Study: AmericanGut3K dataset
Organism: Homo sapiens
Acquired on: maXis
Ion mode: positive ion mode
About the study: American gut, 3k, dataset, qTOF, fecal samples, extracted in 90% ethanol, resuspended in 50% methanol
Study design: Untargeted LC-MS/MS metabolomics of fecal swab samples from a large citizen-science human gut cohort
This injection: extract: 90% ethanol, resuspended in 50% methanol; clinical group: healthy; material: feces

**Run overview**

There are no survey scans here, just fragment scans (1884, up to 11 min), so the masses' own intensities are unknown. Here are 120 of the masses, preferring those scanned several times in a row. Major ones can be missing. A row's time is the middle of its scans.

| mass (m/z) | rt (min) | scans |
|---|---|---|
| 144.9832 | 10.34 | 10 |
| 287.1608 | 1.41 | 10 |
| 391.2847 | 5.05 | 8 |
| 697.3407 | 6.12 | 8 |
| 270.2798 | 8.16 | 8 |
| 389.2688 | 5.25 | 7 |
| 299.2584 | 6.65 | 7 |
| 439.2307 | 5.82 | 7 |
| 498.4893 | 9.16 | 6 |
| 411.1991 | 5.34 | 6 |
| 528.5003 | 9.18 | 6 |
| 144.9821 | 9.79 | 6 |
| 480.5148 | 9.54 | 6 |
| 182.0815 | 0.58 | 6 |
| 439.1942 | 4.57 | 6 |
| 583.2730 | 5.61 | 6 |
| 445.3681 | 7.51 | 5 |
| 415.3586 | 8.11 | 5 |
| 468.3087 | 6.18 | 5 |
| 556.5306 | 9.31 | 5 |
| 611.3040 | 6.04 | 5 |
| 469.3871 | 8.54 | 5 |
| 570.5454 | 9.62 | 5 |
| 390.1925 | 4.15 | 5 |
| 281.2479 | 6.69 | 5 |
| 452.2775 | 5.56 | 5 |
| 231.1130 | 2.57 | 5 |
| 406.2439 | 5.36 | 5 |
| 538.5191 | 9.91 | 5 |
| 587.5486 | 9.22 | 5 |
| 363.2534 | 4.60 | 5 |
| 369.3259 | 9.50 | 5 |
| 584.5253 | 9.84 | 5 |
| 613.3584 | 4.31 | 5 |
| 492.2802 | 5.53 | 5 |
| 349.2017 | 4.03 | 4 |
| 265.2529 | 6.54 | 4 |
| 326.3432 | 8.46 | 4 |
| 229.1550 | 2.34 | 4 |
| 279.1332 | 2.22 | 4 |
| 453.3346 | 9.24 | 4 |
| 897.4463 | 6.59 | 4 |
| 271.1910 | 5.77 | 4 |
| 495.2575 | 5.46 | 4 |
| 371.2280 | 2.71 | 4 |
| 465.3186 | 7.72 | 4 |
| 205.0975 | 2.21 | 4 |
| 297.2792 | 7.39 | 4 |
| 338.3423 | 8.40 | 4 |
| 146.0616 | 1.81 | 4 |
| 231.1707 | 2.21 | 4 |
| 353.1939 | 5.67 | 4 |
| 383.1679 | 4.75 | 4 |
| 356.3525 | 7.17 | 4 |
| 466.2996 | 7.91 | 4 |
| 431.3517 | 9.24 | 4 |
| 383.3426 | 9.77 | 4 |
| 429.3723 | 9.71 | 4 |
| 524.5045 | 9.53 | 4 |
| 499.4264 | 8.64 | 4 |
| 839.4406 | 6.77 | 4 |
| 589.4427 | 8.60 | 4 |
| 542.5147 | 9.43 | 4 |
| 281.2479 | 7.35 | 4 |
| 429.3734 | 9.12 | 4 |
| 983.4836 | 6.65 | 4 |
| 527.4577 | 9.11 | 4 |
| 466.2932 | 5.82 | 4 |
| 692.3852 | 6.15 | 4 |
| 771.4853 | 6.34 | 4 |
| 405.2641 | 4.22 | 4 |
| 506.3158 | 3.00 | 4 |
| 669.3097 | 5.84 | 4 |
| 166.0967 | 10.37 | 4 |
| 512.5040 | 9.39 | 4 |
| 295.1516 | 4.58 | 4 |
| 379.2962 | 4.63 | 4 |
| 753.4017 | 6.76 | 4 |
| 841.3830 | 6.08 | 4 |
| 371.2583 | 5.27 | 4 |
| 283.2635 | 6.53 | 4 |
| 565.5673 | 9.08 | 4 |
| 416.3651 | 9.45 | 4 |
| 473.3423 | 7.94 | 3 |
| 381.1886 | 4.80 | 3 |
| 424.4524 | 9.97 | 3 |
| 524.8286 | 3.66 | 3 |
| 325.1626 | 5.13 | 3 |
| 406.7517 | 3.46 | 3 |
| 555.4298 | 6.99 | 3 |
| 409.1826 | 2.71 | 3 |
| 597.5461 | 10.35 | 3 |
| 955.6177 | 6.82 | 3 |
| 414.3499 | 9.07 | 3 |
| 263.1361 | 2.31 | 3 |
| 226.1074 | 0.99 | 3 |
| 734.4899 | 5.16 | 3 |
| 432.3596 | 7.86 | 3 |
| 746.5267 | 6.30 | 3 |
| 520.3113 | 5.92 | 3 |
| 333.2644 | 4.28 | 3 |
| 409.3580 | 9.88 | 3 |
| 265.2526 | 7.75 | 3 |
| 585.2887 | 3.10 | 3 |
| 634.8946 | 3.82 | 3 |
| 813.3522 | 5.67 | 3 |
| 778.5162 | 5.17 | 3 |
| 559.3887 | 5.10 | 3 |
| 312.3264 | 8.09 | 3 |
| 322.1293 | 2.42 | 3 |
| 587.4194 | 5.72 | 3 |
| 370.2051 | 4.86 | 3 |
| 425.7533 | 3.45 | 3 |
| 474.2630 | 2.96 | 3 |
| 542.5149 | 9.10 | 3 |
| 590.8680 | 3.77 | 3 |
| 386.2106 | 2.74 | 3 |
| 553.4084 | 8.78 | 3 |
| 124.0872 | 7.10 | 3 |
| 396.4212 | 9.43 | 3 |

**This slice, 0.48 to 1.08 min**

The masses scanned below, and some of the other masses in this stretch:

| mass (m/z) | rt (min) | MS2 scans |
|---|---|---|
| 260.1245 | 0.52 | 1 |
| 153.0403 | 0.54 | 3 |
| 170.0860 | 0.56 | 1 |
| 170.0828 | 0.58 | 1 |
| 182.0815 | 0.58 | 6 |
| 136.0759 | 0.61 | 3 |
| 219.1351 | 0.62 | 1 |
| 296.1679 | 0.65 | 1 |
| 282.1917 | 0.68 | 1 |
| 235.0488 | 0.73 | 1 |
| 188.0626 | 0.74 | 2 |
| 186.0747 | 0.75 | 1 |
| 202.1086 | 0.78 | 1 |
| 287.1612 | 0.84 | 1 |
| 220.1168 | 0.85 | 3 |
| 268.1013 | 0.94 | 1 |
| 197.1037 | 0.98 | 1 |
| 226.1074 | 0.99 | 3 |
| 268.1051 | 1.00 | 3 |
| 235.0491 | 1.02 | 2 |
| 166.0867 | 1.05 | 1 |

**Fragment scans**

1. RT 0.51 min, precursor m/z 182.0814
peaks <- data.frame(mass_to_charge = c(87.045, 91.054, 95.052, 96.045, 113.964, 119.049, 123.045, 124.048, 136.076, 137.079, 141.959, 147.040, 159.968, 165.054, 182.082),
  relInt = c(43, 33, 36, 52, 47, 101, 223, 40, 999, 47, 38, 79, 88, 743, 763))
C9H11NO3, seen as [M+H]+; assigned to Tyrosine, NC(Cc1ccc(O)cc1)C(=O)O. A better scan would help confirm this. Confidence 0.91.
Possible structures for C9H11NO3 [M+H]+ (probability): Tyrosine, NC(Cc1ccc(O)cc1)C(=O)O: 0.91; other: 0.09
Assigned peaks: 182.082 precursor; 165.054 C9H9O3+ loss of NH3; 136.076 C8H10NO+ tyrosine immonium; 123.045 C7H7O2+ loss of C2H5NO; 119.049 C8H7O+ loss of CH5NO2; 96.045 C5H6NO+ loss of C4H6O2; 87.045 C4H7O2+ loss of C5H5NO

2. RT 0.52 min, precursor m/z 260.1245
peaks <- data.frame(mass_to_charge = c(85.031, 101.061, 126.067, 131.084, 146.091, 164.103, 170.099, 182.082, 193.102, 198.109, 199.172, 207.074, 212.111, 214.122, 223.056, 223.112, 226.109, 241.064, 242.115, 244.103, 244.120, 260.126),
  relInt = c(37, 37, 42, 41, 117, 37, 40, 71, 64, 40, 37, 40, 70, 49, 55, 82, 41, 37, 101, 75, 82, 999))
Tentative composition C10H18N3O5+. Another ion of the same compound would help confirm this.

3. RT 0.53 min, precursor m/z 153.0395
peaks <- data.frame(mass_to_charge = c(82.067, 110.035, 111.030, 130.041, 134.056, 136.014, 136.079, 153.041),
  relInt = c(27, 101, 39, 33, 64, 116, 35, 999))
Precursor loses NH3 to 136.014, HNCO to 110.035. By mass alone: 110.035 C4H4N3O+. No formula scored well. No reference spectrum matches.

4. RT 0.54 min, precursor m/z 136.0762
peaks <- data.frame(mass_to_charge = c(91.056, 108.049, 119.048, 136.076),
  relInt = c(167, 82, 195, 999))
Tentative composition C8H10NO+. A better scan would help confirm this.

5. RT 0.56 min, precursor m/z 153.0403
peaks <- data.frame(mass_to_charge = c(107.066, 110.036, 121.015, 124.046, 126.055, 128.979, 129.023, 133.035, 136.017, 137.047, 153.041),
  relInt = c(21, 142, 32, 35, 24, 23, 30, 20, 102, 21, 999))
Tentative composition C5H5N4O2+. A better scan would help confirm this.

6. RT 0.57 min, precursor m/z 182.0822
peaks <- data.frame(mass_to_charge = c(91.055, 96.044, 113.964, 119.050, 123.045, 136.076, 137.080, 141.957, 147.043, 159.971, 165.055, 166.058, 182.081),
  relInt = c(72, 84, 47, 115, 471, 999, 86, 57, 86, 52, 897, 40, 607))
Likely Tyrosine, NC(Cc1ccc(O)cc1)C(=O)O (C9H11NO3, [M+H]+). Confidence 0.88. Class: Carboxylic acids and derivatives.
Possible structures for C9H11NO3 [M+H]+ (probability): Tyrosine, NC(Cc1ccc(O)cc1)C(=O)O: 0.88; other: 0.12
Assigned peaks: 182.081 precursor; 165.055 C9H9O3+ loss of NH3; 136.076 C8H10NO+ tyrosine immonium; 123.045 C7H7O2+ loss of C2H5NO; 119.050 C8H7O+ loss of CH5NO2; 96.044 C5H6NO+ loss of C4H6O2; 91.055 C7H7+ benzyl/tropylium

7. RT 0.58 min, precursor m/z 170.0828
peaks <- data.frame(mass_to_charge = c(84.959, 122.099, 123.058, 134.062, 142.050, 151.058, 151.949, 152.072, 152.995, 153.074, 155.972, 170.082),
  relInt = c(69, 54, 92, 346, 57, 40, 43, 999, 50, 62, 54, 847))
Precursor loses H2O to 152.072, 2 H2O to 134.062. By mass alone: 142.050 C6H8NO3+. No formula scored well. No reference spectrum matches.

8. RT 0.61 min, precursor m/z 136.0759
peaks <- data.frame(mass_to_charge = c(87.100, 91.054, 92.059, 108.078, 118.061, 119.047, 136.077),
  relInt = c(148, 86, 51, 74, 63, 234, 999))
Tentative composition C8H10NO+. Possibly formed in the source.

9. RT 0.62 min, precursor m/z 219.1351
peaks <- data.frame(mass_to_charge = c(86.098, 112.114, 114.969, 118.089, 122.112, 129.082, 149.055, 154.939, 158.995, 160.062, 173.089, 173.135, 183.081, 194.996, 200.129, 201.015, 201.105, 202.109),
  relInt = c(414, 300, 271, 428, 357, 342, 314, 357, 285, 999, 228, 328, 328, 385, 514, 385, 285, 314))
Precursor loses NH3 to 202.109, C3H9N to 160.062. By mass alone: 160.062 C7H6N5+. No formula scored well. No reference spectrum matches.

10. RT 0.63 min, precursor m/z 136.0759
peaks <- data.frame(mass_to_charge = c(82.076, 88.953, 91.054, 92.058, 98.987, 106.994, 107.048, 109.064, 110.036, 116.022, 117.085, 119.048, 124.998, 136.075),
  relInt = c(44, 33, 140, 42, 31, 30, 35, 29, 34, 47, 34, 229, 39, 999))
Ion formula C8H10NO+; adduct and structure open. Possibly formed in the source.

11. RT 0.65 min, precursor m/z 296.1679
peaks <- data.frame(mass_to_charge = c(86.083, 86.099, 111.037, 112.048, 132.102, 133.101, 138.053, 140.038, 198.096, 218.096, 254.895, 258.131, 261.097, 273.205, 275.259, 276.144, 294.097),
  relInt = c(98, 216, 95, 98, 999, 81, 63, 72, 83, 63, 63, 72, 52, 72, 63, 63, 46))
Formula candidates: C16H26NO2S+ 0.10. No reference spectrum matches.

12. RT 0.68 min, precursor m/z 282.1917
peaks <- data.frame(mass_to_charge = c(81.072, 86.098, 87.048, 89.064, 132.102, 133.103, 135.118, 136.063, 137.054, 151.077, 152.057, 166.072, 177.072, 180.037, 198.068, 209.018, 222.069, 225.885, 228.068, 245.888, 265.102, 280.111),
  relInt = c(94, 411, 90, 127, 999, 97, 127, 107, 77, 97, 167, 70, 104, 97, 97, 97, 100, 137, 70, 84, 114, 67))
Likely formula C12H27NO6 ([M+H]+, ion C12H28NO6+). A better scan would help confirm this. Confidence 0.78.
Possible structures for C12H27NO6 [M+H]+ (probability): OCCOCCOCCOCCN(CCO)CCO: 0.13; OCCOCCNCCOCCOCCOCCO: 0.05; other: 0.82
Assigned peaks: 166.072 C5H12NO5+; 152.057 C4H10NO5+; 135.118 C10H15+; 132.102 C6H14NO2+

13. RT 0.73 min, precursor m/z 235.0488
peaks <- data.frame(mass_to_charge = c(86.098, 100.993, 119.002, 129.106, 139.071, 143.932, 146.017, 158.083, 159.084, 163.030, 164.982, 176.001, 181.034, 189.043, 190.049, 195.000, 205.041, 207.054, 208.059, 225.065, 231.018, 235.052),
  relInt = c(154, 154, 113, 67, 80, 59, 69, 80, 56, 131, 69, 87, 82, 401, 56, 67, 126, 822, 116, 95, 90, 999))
Reads as metal adduct ion. Confidence 0.90.

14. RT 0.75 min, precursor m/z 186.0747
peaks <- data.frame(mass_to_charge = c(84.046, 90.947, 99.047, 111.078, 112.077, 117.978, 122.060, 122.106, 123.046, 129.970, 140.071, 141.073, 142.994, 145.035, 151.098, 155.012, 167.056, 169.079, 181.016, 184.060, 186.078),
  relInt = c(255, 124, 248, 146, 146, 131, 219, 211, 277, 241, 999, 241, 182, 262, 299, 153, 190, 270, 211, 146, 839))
Precursor loses CH2O2 + H2O to 122.060. By mass alone: 140.071 C7H10NO2+, 122.060 C7H8NO+. No formula scored well. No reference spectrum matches.

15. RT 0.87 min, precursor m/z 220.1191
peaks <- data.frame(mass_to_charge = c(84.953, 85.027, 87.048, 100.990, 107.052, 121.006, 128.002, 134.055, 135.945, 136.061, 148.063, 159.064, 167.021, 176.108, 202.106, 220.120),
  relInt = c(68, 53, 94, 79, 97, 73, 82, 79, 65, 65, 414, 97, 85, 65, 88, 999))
Tentatively Zeatin, CC(=CCNc1nc[nH]c2ncnc1-2)CO or a related isomer (C10H13N5O, [M+H]+).

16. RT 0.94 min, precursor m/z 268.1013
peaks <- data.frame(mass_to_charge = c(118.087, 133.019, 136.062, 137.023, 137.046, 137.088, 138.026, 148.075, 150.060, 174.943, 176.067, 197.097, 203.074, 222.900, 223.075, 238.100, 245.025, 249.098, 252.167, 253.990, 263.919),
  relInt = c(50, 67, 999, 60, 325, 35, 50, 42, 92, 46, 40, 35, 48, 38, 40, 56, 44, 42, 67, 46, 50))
By mass alone: 118.087 C5H12NO2+. No formula scored well. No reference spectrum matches.

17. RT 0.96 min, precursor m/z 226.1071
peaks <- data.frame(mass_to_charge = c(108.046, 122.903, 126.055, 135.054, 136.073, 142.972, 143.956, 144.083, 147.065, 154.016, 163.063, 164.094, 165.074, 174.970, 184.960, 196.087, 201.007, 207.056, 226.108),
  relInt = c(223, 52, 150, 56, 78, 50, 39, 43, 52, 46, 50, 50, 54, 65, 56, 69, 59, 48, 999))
Tentative composition C11H16NO4+. A better scan would help confirm this.

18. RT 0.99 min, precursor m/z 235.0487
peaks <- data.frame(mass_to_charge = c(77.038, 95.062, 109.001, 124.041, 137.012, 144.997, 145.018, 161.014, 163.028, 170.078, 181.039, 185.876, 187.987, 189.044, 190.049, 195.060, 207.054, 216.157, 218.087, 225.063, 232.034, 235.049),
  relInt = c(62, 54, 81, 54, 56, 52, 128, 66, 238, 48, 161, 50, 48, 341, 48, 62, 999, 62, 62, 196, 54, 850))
Reads as metal adduct ion. Confidence 0.86.

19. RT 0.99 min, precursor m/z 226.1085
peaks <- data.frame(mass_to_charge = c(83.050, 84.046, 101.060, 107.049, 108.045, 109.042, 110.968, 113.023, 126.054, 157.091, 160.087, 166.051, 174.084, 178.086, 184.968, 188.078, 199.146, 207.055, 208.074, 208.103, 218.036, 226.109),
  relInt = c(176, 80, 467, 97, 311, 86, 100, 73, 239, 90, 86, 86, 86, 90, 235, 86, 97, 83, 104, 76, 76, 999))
Tentative composition C11H16NO4+. A better scan would help confirm this.

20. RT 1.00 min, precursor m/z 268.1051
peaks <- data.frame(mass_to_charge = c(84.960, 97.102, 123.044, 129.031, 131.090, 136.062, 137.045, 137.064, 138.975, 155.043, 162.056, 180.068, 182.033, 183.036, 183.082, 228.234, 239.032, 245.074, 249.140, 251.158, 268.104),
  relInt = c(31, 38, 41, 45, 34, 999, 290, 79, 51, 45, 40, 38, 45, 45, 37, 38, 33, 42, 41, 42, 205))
Tentative composition C10H14N5O4+. A better scan would help confirm this. Confidence 0.77.
Possible structures for C10H13N5O4 [M+H]+ (probability): Adenosine, Nc1ncnc2c1ncn2C1OC(CO)C(O)C1O: 0.19; other: 0.81
Assigned peaks: 268.104 precursor; 136.062 C5H6N5+; 123.044 C7H7O2+

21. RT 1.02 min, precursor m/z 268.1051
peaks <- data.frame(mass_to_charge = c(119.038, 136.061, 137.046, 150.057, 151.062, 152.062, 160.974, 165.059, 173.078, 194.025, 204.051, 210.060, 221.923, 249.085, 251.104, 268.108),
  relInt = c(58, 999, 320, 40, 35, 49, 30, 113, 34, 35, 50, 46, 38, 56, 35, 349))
Likely formula C10H13N5O4 ([M+H]+, ion C10H14N5O4+). A better scan would help confirm this. Confidence 0.73.
Possible structures for C10H13N5O4 [M+H]+ (probability): Adenosine, Nc1ncnc2c1ncn2C1OC(CO)C(O)C1O: 0.19; other: 0.81
Assigned peaks: 137.046 C5H5N4O+

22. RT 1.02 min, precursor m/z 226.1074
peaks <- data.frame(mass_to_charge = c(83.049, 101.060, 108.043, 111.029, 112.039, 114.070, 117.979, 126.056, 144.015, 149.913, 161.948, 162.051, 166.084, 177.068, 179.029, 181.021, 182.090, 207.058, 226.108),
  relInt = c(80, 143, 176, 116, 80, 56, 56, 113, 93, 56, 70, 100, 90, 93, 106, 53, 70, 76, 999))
Tentative composition C11H16NO4+. Another ion of the same compound would help confirm this.

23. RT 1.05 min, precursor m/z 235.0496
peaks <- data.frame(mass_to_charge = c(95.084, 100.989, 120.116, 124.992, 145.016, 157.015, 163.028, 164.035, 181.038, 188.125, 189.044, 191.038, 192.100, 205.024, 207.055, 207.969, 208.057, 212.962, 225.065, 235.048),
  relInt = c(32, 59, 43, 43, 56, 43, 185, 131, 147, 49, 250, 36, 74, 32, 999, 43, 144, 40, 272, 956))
Reads as metal adduct ion. Confidence 0.90.

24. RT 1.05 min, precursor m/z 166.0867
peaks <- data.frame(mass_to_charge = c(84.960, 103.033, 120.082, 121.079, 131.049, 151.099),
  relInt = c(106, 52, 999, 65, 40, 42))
Likely Phenylalanine, NC(Cc1ccccc1)C(=O)O (C9H11NO2, [M+H]+). Confidence 0.89.
Possible structures for C9H11NO2 [M+H]+ (probability): Phenylalanine, NC(Cc1ccccc1)C(=O)O: 0.89; other: 0.11
Assigned peaks: 131.049 C9H7O+ loss of H2O + NH3; 120.082 C8H10N+ phenylalanine immonium

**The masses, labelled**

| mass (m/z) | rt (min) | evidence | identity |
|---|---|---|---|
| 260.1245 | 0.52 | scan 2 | tentatively C10H18N3O5+ |
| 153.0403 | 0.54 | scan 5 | tentatively C5H5N4O2+ |
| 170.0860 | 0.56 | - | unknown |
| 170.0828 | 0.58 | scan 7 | unknown |
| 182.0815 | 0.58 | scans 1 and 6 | likely Tyrosine, C9H11NO3 [M+H]+ |
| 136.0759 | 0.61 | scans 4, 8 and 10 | tentatively C8H10NO+ |
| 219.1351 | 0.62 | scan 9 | unknown |
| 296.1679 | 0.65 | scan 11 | unknown |
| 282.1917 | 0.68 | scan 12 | probably C12H27NO6 [M+H]+ |
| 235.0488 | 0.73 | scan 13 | probably a metal adduct ion |
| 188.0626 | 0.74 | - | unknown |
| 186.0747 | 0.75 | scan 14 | unknown |
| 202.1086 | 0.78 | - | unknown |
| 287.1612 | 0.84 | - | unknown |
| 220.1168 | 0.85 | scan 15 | tentatively Zeatin or an isomer, C10H13N5O [M+H]+ |
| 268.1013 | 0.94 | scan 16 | unknown |
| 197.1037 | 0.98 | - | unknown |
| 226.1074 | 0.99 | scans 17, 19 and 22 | tentatively C11H16NO4+ |
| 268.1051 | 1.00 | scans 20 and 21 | probably C10H13N5O4 [M+H]+ |
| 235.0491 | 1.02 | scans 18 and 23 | probably a metal adduct ion |
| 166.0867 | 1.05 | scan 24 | likely Phenylalanine, C9H11NO2 [M+H]+ |